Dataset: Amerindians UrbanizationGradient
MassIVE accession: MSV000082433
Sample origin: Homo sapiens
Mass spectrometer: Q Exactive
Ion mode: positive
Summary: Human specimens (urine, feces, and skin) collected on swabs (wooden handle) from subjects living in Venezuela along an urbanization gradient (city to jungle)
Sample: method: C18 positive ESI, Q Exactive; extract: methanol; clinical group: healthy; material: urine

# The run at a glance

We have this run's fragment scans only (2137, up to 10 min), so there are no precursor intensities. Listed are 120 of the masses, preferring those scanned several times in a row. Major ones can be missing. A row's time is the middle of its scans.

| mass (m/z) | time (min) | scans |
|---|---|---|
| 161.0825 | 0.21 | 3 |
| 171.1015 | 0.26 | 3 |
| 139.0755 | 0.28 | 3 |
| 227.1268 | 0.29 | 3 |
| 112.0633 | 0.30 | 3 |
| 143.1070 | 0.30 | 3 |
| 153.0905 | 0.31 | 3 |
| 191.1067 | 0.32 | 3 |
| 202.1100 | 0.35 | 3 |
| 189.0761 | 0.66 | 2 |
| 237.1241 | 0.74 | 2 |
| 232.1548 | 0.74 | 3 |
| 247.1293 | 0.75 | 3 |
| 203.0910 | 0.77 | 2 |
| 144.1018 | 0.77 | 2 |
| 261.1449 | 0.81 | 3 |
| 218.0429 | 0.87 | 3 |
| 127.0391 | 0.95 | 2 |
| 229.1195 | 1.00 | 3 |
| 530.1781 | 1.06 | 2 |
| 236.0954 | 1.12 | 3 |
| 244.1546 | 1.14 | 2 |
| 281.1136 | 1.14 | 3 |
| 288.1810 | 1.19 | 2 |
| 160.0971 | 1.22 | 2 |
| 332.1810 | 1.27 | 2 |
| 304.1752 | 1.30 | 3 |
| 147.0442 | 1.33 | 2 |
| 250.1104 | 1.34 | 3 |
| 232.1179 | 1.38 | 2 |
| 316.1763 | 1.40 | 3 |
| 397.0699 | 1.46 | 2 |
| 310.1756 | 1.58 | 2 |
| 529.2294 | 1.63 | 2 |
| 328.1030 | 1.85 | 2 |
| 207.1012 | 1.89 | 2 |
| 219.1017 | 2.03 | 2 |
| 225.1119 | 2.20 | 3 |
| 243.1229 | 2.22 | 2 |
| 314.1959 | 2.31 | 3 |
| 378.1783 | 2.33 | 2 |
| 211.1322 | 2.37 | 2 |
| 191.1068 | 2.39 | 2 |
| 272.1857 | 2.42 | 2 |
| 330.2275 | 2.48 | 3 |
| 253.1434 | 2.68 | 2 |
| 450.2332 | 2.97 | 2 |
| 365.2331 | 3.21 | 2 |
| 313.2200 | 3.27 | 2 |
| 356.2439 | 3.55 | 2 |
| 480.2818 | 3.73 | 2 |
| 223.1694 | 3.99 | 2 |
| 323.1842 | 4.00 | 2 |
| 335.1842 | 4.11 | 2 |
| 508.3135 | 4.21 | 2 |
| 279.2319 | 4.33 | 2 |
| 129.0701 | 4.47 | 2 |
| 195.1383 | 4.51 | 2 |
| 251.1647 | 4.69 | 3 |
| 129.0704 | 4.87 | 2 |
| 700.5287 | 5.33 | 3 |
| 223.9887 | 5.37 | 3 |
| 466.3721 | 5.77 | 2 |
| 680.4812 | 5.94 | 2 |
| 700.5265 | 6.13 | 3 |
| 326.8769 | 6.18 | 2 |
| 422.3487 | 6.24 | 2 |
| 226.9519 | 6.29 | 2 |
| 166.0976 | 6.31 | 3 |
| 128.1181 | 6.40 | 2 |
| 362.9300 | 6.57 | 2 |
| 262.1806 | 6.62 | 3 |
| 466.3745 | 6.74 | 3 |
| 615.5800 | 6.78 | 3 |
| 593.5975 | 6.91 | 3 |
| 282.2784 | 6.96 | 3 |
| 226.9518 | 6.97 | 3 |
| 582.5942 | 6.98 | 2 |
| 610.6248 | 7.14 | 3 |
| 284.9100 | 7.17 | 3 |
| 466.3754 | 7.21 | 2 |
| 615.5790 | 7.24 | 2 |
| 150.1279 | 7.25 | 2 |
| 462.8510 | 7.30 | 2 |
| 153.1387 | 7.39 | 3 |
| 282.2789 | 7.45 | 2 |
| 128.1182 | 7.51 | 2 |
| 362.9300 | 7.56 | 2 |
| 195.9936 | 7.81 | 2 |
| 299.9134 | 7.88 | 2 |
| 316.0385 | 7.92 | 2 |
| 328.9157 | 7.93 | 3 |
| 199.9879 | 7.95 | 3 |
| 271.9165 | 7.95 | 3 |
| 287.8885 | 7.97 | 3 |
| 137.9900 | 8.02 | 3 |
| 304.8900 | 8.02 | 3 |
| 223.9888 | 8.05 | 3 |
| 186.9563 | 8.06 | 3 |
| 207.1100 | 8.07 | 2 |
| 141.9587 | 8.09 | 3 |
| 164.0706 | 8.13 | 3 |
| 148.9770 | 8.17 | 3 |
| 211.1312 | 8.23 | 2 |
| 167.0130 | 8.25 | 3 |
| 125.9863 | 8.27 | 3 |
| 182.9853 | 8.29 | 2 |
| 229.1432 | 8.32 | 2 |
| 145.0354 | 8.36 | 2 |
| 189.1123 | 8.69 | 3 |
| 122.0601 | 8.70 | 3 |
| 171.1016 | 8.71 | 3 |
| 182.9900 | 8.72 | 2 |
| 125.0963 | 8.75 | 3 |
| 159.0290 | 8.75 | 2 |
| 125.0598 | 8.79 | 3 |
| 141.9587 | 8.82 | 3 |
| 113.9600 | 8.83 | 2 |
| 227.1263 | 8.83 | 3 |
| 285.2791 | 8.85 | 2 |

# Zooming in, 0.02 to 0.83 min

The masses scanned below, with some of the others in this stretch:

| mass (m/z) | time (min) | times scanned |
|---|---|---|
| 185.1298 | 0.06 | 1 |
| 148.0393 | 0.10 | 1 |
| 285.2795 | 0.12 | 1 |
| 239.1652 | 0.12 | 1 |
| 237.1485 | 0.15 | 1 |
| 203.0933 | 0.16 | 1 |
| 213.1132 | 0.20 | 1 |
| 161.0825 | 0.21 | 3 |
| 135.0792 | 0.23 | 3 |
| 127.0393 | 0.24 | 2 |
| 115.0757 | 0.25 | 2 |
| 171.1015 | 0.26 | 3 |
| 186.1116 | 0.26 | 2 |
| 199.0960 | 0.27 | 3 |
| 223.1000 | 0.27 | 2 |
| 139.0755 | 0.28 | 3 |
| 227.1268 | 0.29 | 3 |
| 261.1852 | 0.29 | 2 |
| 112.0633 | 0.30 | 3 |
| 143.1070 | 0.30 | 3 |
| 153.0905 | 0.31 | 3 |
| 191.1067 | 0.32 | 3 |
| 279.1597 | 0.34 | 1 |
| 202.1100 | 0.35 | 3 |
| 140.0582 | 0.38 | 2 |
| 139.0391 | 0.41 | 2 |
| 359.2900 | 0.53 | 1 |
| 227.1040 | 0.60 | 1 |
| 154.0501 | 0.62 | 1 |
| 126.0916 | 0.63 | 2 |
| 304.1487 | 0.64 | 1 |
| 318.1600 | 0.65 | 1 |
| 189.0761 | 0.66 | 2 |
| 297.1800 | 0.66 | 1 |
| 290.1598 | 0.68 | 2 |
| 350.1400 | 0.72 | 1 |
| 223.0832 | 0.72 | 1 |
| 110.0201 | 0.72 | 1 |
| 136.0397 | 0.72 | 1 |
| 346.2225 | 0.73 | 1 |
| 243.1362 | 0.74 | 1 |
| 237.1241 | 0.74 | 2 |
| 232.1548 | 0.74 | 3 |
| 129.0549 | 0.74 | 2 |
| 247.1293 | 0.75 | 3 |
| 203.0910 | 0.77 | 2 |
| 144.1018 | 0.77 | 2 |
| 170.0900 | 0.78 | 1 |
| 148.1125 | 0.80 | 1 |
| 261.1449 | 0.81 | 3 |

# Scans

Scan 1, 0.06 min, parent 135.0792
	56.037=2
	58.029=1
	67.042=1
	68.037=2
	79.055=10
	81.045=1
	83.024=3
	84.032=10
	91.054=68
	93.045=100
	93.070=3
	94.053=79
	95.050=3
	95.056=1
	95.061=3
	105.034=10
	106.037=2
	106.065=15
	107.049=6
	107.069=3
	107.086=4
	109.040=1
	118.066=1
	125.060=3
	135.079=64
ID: Low-mass fragments fit 106.065 C7H8N+, 93.045 C5H5N2+, 91.054 C7H7+, 79.055 C6H7+. Commonly read as 91.054 (benzyl or tropylium), though other structures fit.

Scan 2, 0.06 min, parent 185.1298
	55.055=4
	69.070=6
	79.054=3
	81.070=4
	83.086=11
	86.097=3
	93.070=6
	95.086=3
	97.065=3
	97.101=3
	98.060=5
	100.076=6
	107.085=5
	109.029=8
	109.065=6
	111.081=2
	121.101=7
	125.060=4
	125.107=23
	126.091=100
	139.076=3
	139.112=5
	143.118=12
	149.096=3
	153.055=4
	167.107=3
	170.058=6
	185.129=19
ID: C9H17N2O2+; most likely C9H16N2O2 as [M+H]+. No structure assigned. Estimated probability 0.81.
Possible structures for C9H16N2O2 [M+H]+ (probability):
  N-[3-(2-oxopyrrolidin-1-yl)propyl]acetamide, CC(=O)NCCCN1CCCC1=O 36%
  not listed 64%
Peak formulas, by exact mass:
  m/z 69.070 C5H9+
  m/z 83.086 C6H11+
  m/z 93.070 C7H9+ (C2H8N2O2 lost)
  m/z 98.060 C5H8NO+ (C4H9NO lost)
  m/z 100.076 C5H10NO+ (C4H7NO lost)
  m/z 107.085 C8H11+ (CH6N2O2 lost)
  m/z 109.065 C7H9O+ (C2H8N2O lost)
  m/z 125.060 C7H9O2+ (C2H8N2 lost)
  m/z 125.107 C7H13N2+ (C2H4O2 lost)
  m/z 126.091 C7H12NO+ (C2H5NO lost)
  m/z 143.118 C7H15N2O+ (C2H2O lost)
  m/z 185.129 C9H17N2O2+ (precursor)

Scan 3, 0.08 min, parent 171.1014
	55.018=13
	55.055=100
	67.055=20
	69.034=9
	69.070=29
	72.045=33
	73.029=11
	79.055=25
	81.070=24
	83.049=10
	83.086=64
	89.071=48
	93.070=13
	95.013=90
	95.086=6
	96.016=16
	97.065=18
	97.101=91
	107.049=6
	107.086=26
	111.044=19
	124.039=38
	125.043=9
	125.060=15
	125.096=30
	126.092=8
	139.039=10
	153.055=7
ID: The ion is C9H15O3+. Estimated probability 1.00.
Possible structures (probability):
  Azelaic acid, O=C(O)CCCCCCCC(=O)O as [M+H-H2O]+ 23%
  3-pentan-3-yloxolane-2,5-dione, CCC(CC)C1CC(=O)OC1=O as [M+H]+ 4%
  not listed 73%
Peak formulas, by exact mass:
  m/z 55.018 C3H3O+
  m/z 55.055 C4H7+
  m/z 67.055 C5H7+
  m/z 69.034 C4H5O+
  m/z 69.070 C5H9+
  m/z 73.029 C3H5O2+ (C6H10O lost)
  m/z 79.055 C6H7+ (C3H8O3 lost)
  m/z 81.070 C6H9+ (C3H6O3 lost)
  m/z 83.049 C5H7O+ (C4H8O2 lost)
  m/z 83.086 C6H11+ (C3H4O3 lost)
  m/z 93.070 C7H9+ (C2H6O3 lost)
  m/z 95.086 C7H11+ (C2H4O3 lost)
  m/z 97.065 C6H9O+ (C3H6O2 lost)
  m/z 97.101 C7H13+ (C2H2O3 lost)
  m/z 107.049 C7H7O+
  m/z 107.086 C8H11+ (CH2O2 + H2O lost)
  m/z 111.044 C6H7O2+ (C3H8O lost)
  m/z 125.060 C7H9O2+ (C2H6O lost)
  m/z 125.096 C8H13O+ (CH2O2 lost)

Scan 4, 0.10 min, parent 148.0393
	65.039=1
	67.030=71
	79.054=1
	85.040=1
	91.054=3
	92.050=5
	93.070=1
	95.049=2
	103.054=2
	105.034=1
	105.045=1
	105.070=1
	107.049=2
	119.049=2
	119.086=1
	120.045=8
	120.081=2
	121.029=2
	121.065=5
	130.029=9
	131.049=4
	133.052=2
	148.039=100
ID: The ion is C8H6NO2+.

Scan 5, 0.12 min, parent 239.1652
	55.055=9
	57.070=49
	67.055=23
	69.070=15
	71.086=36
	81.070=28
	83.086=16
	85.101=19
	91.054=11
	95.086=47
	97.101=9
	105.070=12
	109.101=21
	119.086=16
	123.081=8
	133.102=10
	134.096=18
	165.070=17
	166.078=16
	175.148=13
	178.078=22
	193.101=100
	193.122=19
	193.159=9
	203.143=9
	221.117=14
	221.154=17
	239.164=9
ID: The ion is C14H23O3+. Estimated probability 0.99.
Peak formulas, by exact mass:
  m/z 55.055 C4H7+
  m/z 57.070 C4H9+
  m/z 67.055 C5H7+
  m/z 69.070 C5H9+
  m/z 71.086 C5H11+
  m/z 81.070 C6H9+
  m/z 83.086 C6H11+
  m/z 85.101 C6H13+
  m/z 91.054 C7H7+
  m/z 95.086 C7H11+
  m/z 97.101 C7H13+
  m/z 105.070 C8H9+
  m/z 109.101 C8H13+
  m/z 119.086 C9H11+
  m/z 123.081 C8H11O+
  m/z 133.102 C10H13+
  m/z 175.148 C13H19+ (CH2O2 + H2O lost)
  m/z 193.122 C12H17O2+ (C2H6O lost)
  m/z 193.159 C13H21O+ (CH2O2 lost)
  m/z 203.143 C14H19O+ (2 H2O lost)
  m/z 221.154 C14H21O2+ (H2O lost)
  m/z 239.164 C14H23O3+ (precursor)

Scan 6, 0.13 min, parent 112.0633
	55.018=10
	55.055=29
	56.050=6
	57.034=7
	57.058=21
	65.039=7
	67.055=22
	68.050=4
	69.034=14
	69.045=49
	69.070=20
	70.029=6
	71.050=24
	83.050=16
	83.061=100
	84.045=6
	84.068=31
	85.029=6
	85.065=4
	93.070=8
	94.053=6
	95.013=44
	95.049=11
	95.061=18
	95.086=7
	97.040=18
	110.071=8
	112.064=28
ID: Precursor loses CO to 84.068. Low-mass fragments fit 97.040 C4H5N2O+, 95.061 C5H7N2+, 84.045 C4H6NO+, 83.061 C4H7N2+, 83.050 C5H7O+, 71.050 C4H7O+, 70.029 C3H4NO+, 69.045 C3H5N2+, 69.034 C4H5O+, 67.055 C5H7+, 65.039 C5H5+, 57.034 C3H5O+, 56.050 C3H6N+, 55.055 C4H7+, 55.018 C3H3O+.

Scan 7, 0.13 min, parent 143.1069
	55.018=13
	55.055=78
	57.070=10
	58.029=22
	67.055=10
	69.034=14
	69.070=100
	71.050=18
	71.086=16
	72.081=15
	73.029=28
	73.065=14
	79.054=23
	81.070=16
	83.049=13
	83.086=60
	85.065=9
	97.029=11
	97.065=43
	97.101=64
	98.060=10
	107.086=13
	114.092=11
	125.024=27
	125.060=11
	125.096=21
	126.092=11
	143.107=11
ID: C8H15O2+; most likely C8H14O2 as [M+H]+. No structure assigned. Estimated probability 0.80.
Possible structures for C8H14O2 [M+H]+ (probability):
  CCCC1CCCC(=O)O1 10%
  not listed 90%
Peak formulas, by exact mass:
  m/z 55.018 C3H3O+ (C5H12O lost)
  m/z 55.055 C4H7+ (C4H8O2 lost)
  m/z 57.070 C4H9+ (C4H6O2 lost)
  m/z 67.055 C5H7+ (C3H8O2 lost)
  m/z 69.034 C4H5O+ (C4H10O lost)
  m/z 69.070 C5H9+ (C3H6O2 lost)
  m/z 71.050 C4H7O+ (C4H8O lost)
  m/z 71.086 C5H11+ (C3H4O2 lost)
  m/z 73.029 C3H5O2+ (C5H10 lost)
  m/z 73.065 C4H9O+ (C4H6O lost)
  m/z 79.054 C6H7+
  m/z 81.070 C6H9+ (C2H6O2 lost)
  m/z 83.049 C5H7O+ (C3H8O lost)
  m/z 83.086 C6H11+ (C2H4O2 lost)
  m/z 85.065 C5H9O+ (C3H6O lost)
  m/z 97.065 C6H9O+ (C2H6O lost)
  m/z 97.101 C7H13+ (CH2O2 lost)
  m/z 107.086 C8H11+ (2 H2O lost)
  m/z 125.096 C8H13O+ (H2O lost)
  m/z 143.107 C8H15O2+ (precursor)

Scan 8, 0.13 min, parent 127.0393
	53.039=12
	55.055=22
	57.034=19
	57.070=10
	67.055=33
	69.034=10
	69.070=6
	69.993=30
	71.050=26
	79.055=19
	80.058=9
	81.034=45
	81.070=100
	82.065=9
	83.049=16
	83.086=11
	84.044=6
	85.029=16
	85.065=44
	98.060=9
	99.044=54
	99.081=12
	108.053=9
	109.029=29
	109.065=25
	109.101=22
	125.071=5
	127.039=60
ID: The ion is C6H7O3+. Estimated probability 1.00.
Peak formulas, by exact mass:
  m/z 53.039 C4H5+ (C2H2O3 lost)
  m/z 55.055 C4H7+ (C2O3 lost)
  m/z 57.034 C3H5O+ (C3H2O2 lost)
  m/z 69.034 C4H5O+ (C2H2O2 lost)
  m/z 71.050 C4H7O+ (C2O2 lost)
  m/z 81.034 C5H5O+ (CH2O2 lost)
  m/z 83.049 C5H7O+ (CO2 lost)
  m/z 85.029 C4H5O2+ (C2H2O lost)
  m/z 99.044 C5H7O2+ (CO lost)
  m/z 109.029 C6H5O2+ (H2O lost)
  m/z 127.039 C6H7O3+ (precursor)

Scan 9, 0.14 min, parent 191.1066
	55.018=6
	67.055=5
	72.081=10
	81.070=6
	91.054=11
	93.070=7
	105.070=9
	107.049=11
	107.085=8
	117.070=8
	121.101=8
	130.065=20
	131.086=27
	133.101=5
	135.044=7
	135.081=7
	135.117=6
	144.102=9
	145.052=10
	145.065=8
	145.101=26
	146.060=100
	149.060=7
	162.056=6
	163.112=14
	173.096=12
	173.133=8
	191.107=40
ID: The ion is C12H15O2+.

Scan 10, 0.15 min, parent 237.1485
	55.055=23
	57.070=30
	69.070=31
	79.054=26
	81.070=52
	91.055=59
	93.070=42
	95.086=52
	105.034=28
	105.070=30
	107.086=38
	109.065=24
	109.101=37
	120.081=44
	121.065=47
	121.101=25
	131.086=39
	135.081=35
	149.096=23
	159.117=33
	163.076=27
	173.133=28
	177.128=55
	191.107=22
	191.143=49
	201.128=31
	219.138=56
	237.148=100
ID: Precursor loses H2O to 219.138, 2 H2O to 201.128, CH2O2 to 191.143, C2H4O2 to 177.128. Low-mass fragments fit 173.133 C13H17+, 159.117 C12H15+, 149.096 C10H13O+, 131.086 C10H11+, 121.101 C9H13+, 109.101 C8H13+, 107.086 C8H11+, 105.070 C8H9+, 95.086 C7H11+, 93.070 C7H9+, 91.055 C7H7+, 81.070 C6H9+, 79.054 C6H7+, 69.070 C5H9+, 57.070 C4H9+, 55.055 C4H7+. Commonly read as 91.055 (benzyl or tropylium), though other structures fit.

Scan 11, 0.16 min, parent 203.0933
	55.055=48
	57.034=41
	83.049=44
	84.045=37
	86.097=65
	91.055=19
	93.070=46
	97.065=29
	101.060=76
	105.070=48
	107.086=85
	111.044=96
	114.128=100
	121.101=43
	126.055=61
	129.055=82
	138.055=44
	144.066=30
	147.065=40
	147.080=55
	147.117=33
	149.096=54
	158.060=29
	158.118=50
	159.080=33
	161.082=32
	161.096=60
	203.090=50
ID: Precursor loses C2H2O to 161.082, C6H10O4 to 57.034. Low-mass fragments fit 126.055 C6H8NO2+, 121.101 C9H13+, 114.128 C7H16N+, 111.044 C6H7O2+, 107.086 C8H11+, 101.060 C5H9O2+, 93.070 C7H9+, 86.097 C5H12N+, 84.045 C4H6NO+, 83.049 C5H7O+, 57.034 C3H5O+, 55.055 C4H7+. Commonly read as 86.097 (leucine or isoleucine immonium), 84.045 (glutamate or glutamine fragment), though other structures fit.

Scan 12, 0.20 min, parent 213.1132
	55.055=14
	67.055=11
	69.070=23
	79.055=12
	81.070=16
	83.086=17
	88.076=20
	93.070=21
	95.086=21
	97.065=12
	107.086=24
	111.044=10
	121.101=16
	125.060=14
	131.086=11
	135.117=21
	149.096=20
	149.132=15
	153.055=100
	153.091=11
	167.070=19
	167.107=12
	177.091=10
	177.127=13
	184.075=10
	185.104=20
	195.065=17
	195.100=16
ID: C11H17O4+; most likely C11H16O4 as [M+H]+. No structure assigned. Estimated probability 0.80.
Peak formulas, by exact mass:
  m/z 55.055 C4H7+
  m/z 67.055 C5H7+
  m/z 69.070 C5H9+
  m/z 79.055 C6H7+
  m/z 81.070 C6H9+
  m/z 83.086 C6H11+
  m/z 93.070 C7H9+
  m/z 95.086 C7H11+
  m/z 97.065 C6H9O+
  m/z 107.086 C8H11+
  m/z 111.044 C6H7O2+
  m/z 121.101 C9H13+ (C2H4O4 lost)
  m/z 125.060 C7H9O2+ (C4H8O2 lost)
  m/z 131.086 C10H11+
  m/z 135.117 C10H15+ (CH2O4 lost)
  m/z 149.096 C10H13O+ (CH2O2 + H2O lost)
  m/z 153.055 C8H9O3+ (C3H8O lost)
  m/z 153.091 C9H13O2+ (C2H4O2 lost)
  m/z 167.070 C9H11O3+ (C2H6O lost)
  m/z 167.107 C10H15O2+ (CH2O2 lost)
  m/z 177.091 C11H13O2+ (2 H2O lost)

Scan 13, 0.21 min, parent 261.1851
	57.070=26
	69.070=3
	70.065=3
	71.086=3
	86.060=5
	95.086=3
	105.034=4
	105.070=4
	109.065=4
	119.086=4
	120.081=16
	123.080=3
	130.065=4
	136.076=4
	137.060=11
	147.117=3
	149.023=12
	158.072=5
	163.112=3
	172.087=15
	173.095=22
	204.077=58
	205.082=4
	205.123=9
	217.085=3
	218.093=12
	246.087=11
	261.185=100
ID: Precursor loses C4H8 to 205.123. Low-mass fragments fit 163.112 C11H15O+, 147.117 C11H15+, 119.086 C9H11+, 105.070 C8H9+, 95.086 C7H11+, 70.065 C4H8N+, 57.070 C4H9+.

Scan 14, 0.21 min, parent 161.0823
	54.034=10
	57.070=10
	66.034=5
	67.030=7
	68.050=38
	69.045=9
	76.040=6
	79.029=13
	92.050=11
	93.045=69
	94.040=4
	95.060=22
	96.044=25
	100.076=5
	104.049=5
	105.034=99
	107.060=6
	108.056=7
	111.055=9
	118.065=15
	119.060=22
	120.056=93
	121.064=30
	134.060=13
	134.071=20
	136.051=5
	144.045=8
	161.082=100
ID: Ion formula probably C8H9N4+. Estimated probability 0.78.
Peak formulas, by exact mass:
  m/z 54.034 C3H4N+
  m/z 66.034 C4H4N+ (C4H5N3 lost)
  m/z 67.030 C3H3N2+ (C5H6N2 lost)
  m/z 68.050 C4H6N+ (C4H3N3 lost)
  m/z 69.045 C3H5N2+ (C5H4N2 lost)
  m/z 79.029 C4H3N2+ (C4H6N2 lost)
  m/z 92.050 C6H6N+ (C2H3N3 lost)
  m/z 93.045 C5H5N2+ (C3H4N2 lost)
  m/z 94.040 C4H4N3+ (C4H5N lost)
  m/z 95.060 C5H7N2+ (C3H2N2 lost)
  m/z 104.049 C7H6N+ (CH3N3 lost)
  m/z 107.060 C6H7N2+ (C2H2N2 lost)
  m/z 108.056 C5H6N3+ (C3H3N lost)
  m/z 119.060 C7H7N2+ (CH2N2 lost)
  m/z 120.056 C6H6N3+ (C2H3N lost)
  m/z 121.064 C6H7N3+•
  m/z 134.071 C7H8N3+ (HCN lost)
  m/z 161.082 C8H9N4+ (precursor)

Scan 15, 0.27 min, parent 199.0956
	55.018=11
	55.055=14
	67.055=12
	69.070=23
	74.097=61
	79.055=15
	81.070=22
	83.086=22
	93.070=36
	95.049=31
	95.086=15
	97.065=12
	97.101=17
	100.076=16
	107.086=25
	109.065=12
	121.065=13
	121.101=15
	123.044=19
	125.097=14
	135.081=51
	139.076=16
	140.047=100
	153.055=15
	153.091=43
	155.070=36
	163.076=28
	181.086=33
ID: C10H15O4+; most likely C10H14O4 as [M+H]+. No structure assigned. Estimated probability 0.80.
Peak formulas, by exact mass:
  m/z 55.018 C3H3O+
  m/z 55.055 C4H7+
  m/z 67.055 C5H7+
  m/z 69.070 C5H9+
  m/z 79.055 C6H7+
  m/z 81.070 C6H9+
  m/z 83.086 C6H11+
  m/z 93.070 C7H9+
  m/z 95.049 C6H7O+
  m/z 95.086 C7H11+
  m/z 97.065 C6H9O+
  m/z 97.101 C7H13+
  m/z 107.086 C8H11+ (C2H4O4 lost)
  m/z 109.065 C7H9O+ (C3H6O3 lost)
  m/z 121.065 C8H9O+ (C2H6O3 lost)
  m/z 121.101 C9H13+ (CH2O4 lost)
  m/z 123.044 C7H7O2+ (C3H8O2 lost)
  m/z 125.097 C8H13O+ (C2H2O3 lost)
  m/z 135.081 C9H11O+ (CH2O2 + H2O lost)
  m/z 139.076 C8H11O2+ (C2H4O2 lost)
  m/z 140.047 C7H8O3+•
  m/z 153.055 C8H9O3+ (C2H6O lost)
  m/z 153.091 C9H13O2+ (CH2O2 lost)
  m/z 155.070 C8H11O3+ (C2H4O lost)
  m/z 163.076 C10H11O2+ (2 H2O lost)
  m/z 181.086 C10H13O3+ (H2O lost)

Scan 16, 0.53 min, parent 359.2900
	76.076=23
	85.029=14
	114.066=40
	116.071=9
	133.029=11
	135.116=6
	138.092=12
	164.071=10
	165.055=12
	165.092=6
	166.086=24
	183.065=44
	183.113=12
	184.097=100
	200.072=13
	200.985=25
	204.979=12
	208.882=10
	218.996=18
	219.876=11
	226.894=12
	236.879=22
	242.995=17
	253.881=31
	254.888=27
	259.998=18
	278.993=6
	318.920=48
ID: Low-mass fragments fit 135.116 C10H15+, 116.071 C5H10NO2+, 85.029 C4H5O2+, 76.076 C3H10NO+.

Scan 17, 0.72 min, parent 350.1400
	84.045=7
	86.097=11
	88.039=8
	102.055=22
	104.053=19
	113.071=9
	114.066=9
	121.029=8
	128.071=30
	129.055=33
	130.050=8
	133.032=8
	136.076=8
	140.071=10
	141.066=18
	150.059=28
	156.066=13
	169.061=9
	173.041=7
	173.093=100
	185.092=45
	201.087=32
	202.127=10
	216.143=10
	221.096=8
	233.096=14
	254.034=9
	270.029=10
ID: Low-mass fragments fit 169.061 C7H9N2O3+, 156.066 C7H10NO3+, 141.066 C6H9N2O2+, 136.076 C8H10NO+, 130.050 C5H8NO3+, 129.055 C6H9O3+, 114.066 C4H8N3O+, 113.071 C5H9N2O+, 102.055 C4H8NO2+, 88.039 C3H6NO2+, 86.097 C5H12N+, 84.045 C4H6NO+.

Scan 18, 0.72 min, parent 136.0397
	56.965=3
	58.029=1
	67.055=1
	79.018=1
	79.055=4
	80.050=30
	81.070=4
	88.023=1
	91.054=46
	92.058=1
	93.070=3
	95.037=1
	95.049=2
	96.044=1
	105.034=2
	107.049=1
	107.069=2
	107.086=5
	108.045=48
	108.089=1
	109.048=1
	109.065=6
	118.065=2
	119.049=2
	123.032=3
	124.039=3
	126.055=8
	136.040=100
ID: The ion is C7H6NO2+. Estimated probability 0.98.
Peak formulas, by exact mass:
  m/z 80.050 C5H6N+ (C2O2 lost)
  m/z 108.045 C6H6NO+ (CO lost)
  m/z 136.040 C7H6NO2+ (precursor)

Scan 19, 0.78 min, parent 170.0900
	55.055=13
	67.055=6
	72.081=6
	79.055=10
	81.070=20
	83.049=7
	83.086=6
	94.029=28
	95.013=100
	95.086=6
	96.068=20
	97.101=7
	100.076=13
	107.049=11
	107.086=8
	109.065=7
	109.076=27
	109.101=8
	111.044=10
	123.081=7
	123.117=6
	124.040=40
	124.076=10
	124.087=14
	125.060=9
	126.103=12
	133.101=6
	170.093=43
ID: C7H12N3O2+; most likely C7H11N3O2 as [M+H]+. No structure assigned. Estimated probability 0.90.
Peak formulas, by exact mass:
  m/z 55.055 C4H7+
  m/z 67.055 C5H7+
  m/z 72.081 C4H10N+ (C3H2N2O2 lost)
  m/z 79.055 C6H7+ (CH5N3O2 lost)
  m/z 81.070 C6H9+ (CH3N3O2 lost)
  m/z 83.049 C5H7O+ (C2H5N3O lost)
  m/z 83.086 C6H11+ (CHN3O2 lost)
  m/z 94.029 C5H4NO+ (C2H8N2O lost)
  m/z 95.013 C5H3O2+ (C2H9N3 lost)
  m/z 100.076 C5H10NO+ (C2H2N2O lost)
  m/z 109.076 C6H9N2+ (CH3NO2 lost)
  m/z 111.044 C6H7O2+ (CH5N3 lost)
  m/z 124.040 C6H6NO2+ (CH6N2 lost)
  m/z 124.087 C6H10N3+ (CH2O2 lost)
  m/z 126.103 C6H12N3+ (CO2 lost)
  m/z 170.093 C7H12N3O2+ (precursor)

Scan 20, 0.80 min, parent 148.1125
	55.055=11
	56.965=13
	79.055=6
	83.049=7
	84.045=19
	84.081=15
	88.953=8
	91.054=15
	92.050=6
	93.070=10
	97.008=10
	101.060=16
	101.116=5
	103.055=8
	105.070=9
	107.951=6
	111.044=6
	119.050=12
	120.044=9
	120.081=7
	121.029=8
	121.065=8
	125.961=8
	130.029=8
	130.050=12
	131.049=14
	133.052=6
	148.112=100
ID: The ion is C10H14N+.

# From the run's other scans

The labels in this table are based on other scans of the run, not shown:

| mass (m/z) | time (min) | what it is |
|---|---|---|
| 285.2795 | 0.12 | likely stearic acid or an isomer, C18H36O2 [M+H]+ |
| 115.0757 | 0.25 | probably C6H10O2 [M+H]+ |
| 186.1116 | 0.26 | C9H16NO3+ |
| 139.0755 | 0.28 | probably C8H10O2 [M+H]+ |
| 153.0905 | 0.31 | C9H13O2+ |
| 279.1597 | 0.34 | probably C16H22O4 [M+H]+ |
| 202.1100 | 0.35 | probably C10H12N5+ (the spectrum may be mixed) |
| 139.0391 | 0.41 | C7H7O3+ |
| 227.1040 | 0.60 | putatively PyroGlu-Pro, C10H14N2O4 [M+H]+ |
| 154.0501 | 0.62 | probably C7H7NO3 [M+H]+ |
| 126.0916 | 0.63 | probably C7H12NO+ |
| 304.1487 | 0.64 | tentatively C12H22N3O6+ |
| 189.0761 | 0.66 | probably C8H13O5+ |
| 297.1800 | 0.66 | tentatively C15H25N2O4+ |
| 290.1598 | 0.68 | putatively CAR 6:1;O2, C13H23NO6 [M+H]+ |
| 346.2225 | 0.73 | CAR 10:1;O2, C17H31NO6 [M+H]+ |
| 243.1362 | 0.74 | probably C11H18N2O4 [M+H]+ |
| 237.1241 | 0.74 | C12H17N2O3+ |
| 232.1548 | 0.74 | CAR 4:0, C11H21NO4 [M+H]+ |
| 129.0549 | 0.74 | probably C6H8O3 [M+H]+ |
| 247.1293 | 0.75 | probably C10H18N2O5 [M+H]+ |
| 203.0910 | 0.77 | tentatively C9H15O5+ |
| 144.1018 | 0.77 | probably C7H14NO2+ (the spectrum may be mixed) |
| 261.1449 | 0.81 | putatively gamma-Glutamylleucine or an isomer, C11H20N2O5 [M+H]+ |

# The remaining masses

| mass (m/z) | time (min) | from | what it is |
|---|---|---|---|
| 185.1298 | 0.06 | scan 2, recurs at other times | probably C9H16N2O2 [M+H]+ (perhaps background, or a peak's tail) |
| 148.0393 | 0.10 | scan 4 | probably C8H6NO2+ |
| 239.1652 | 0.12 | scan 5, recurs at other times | C14H23O3+ (perhaps background, or a peak's tail) |
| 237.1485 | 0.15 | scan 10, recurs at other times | unknown (perhaps background, or a peak's tail) |
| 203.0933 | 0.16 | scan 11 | unknown |
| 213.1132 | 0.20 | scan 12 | probably C11H16O4 [M+H]+ |
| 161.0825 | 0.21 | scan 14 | tentatively C8H9N4+ |
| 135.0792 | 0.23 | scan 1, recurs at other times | unknown (perhaps background, or a peak's tail) |
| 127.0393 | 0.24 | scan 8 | C6H7O3+ |
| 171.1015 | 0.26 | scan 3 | C9H15O3+ |
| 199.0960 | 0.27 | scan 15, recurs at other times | probably C10H14O4 [M+H]+ (perhaps background, or a peak's tail) |
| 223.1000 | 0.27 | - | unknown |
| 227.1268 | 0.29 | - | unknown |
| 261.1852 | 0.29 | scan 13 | unknown |
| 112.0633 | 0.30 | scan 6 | unknown |
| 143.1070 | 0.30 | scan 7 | probably C8H14O2 [M+H]+ |
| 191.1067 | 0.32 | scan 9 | probably C12H15O2+ |
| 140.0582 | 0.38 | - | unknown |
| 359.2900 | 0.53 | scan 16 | unknown |
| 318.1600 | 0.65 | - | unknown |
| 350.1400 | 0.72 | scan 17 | unknown |
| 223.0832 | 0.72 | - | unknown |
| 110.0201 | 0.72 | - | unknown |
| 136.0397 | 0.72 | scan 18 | C7H6NO2+ |
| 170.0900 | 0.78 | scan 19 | probably C7H11N3O2 [M+H]+ |
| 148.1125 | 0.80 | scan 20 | probably C10H14N+ |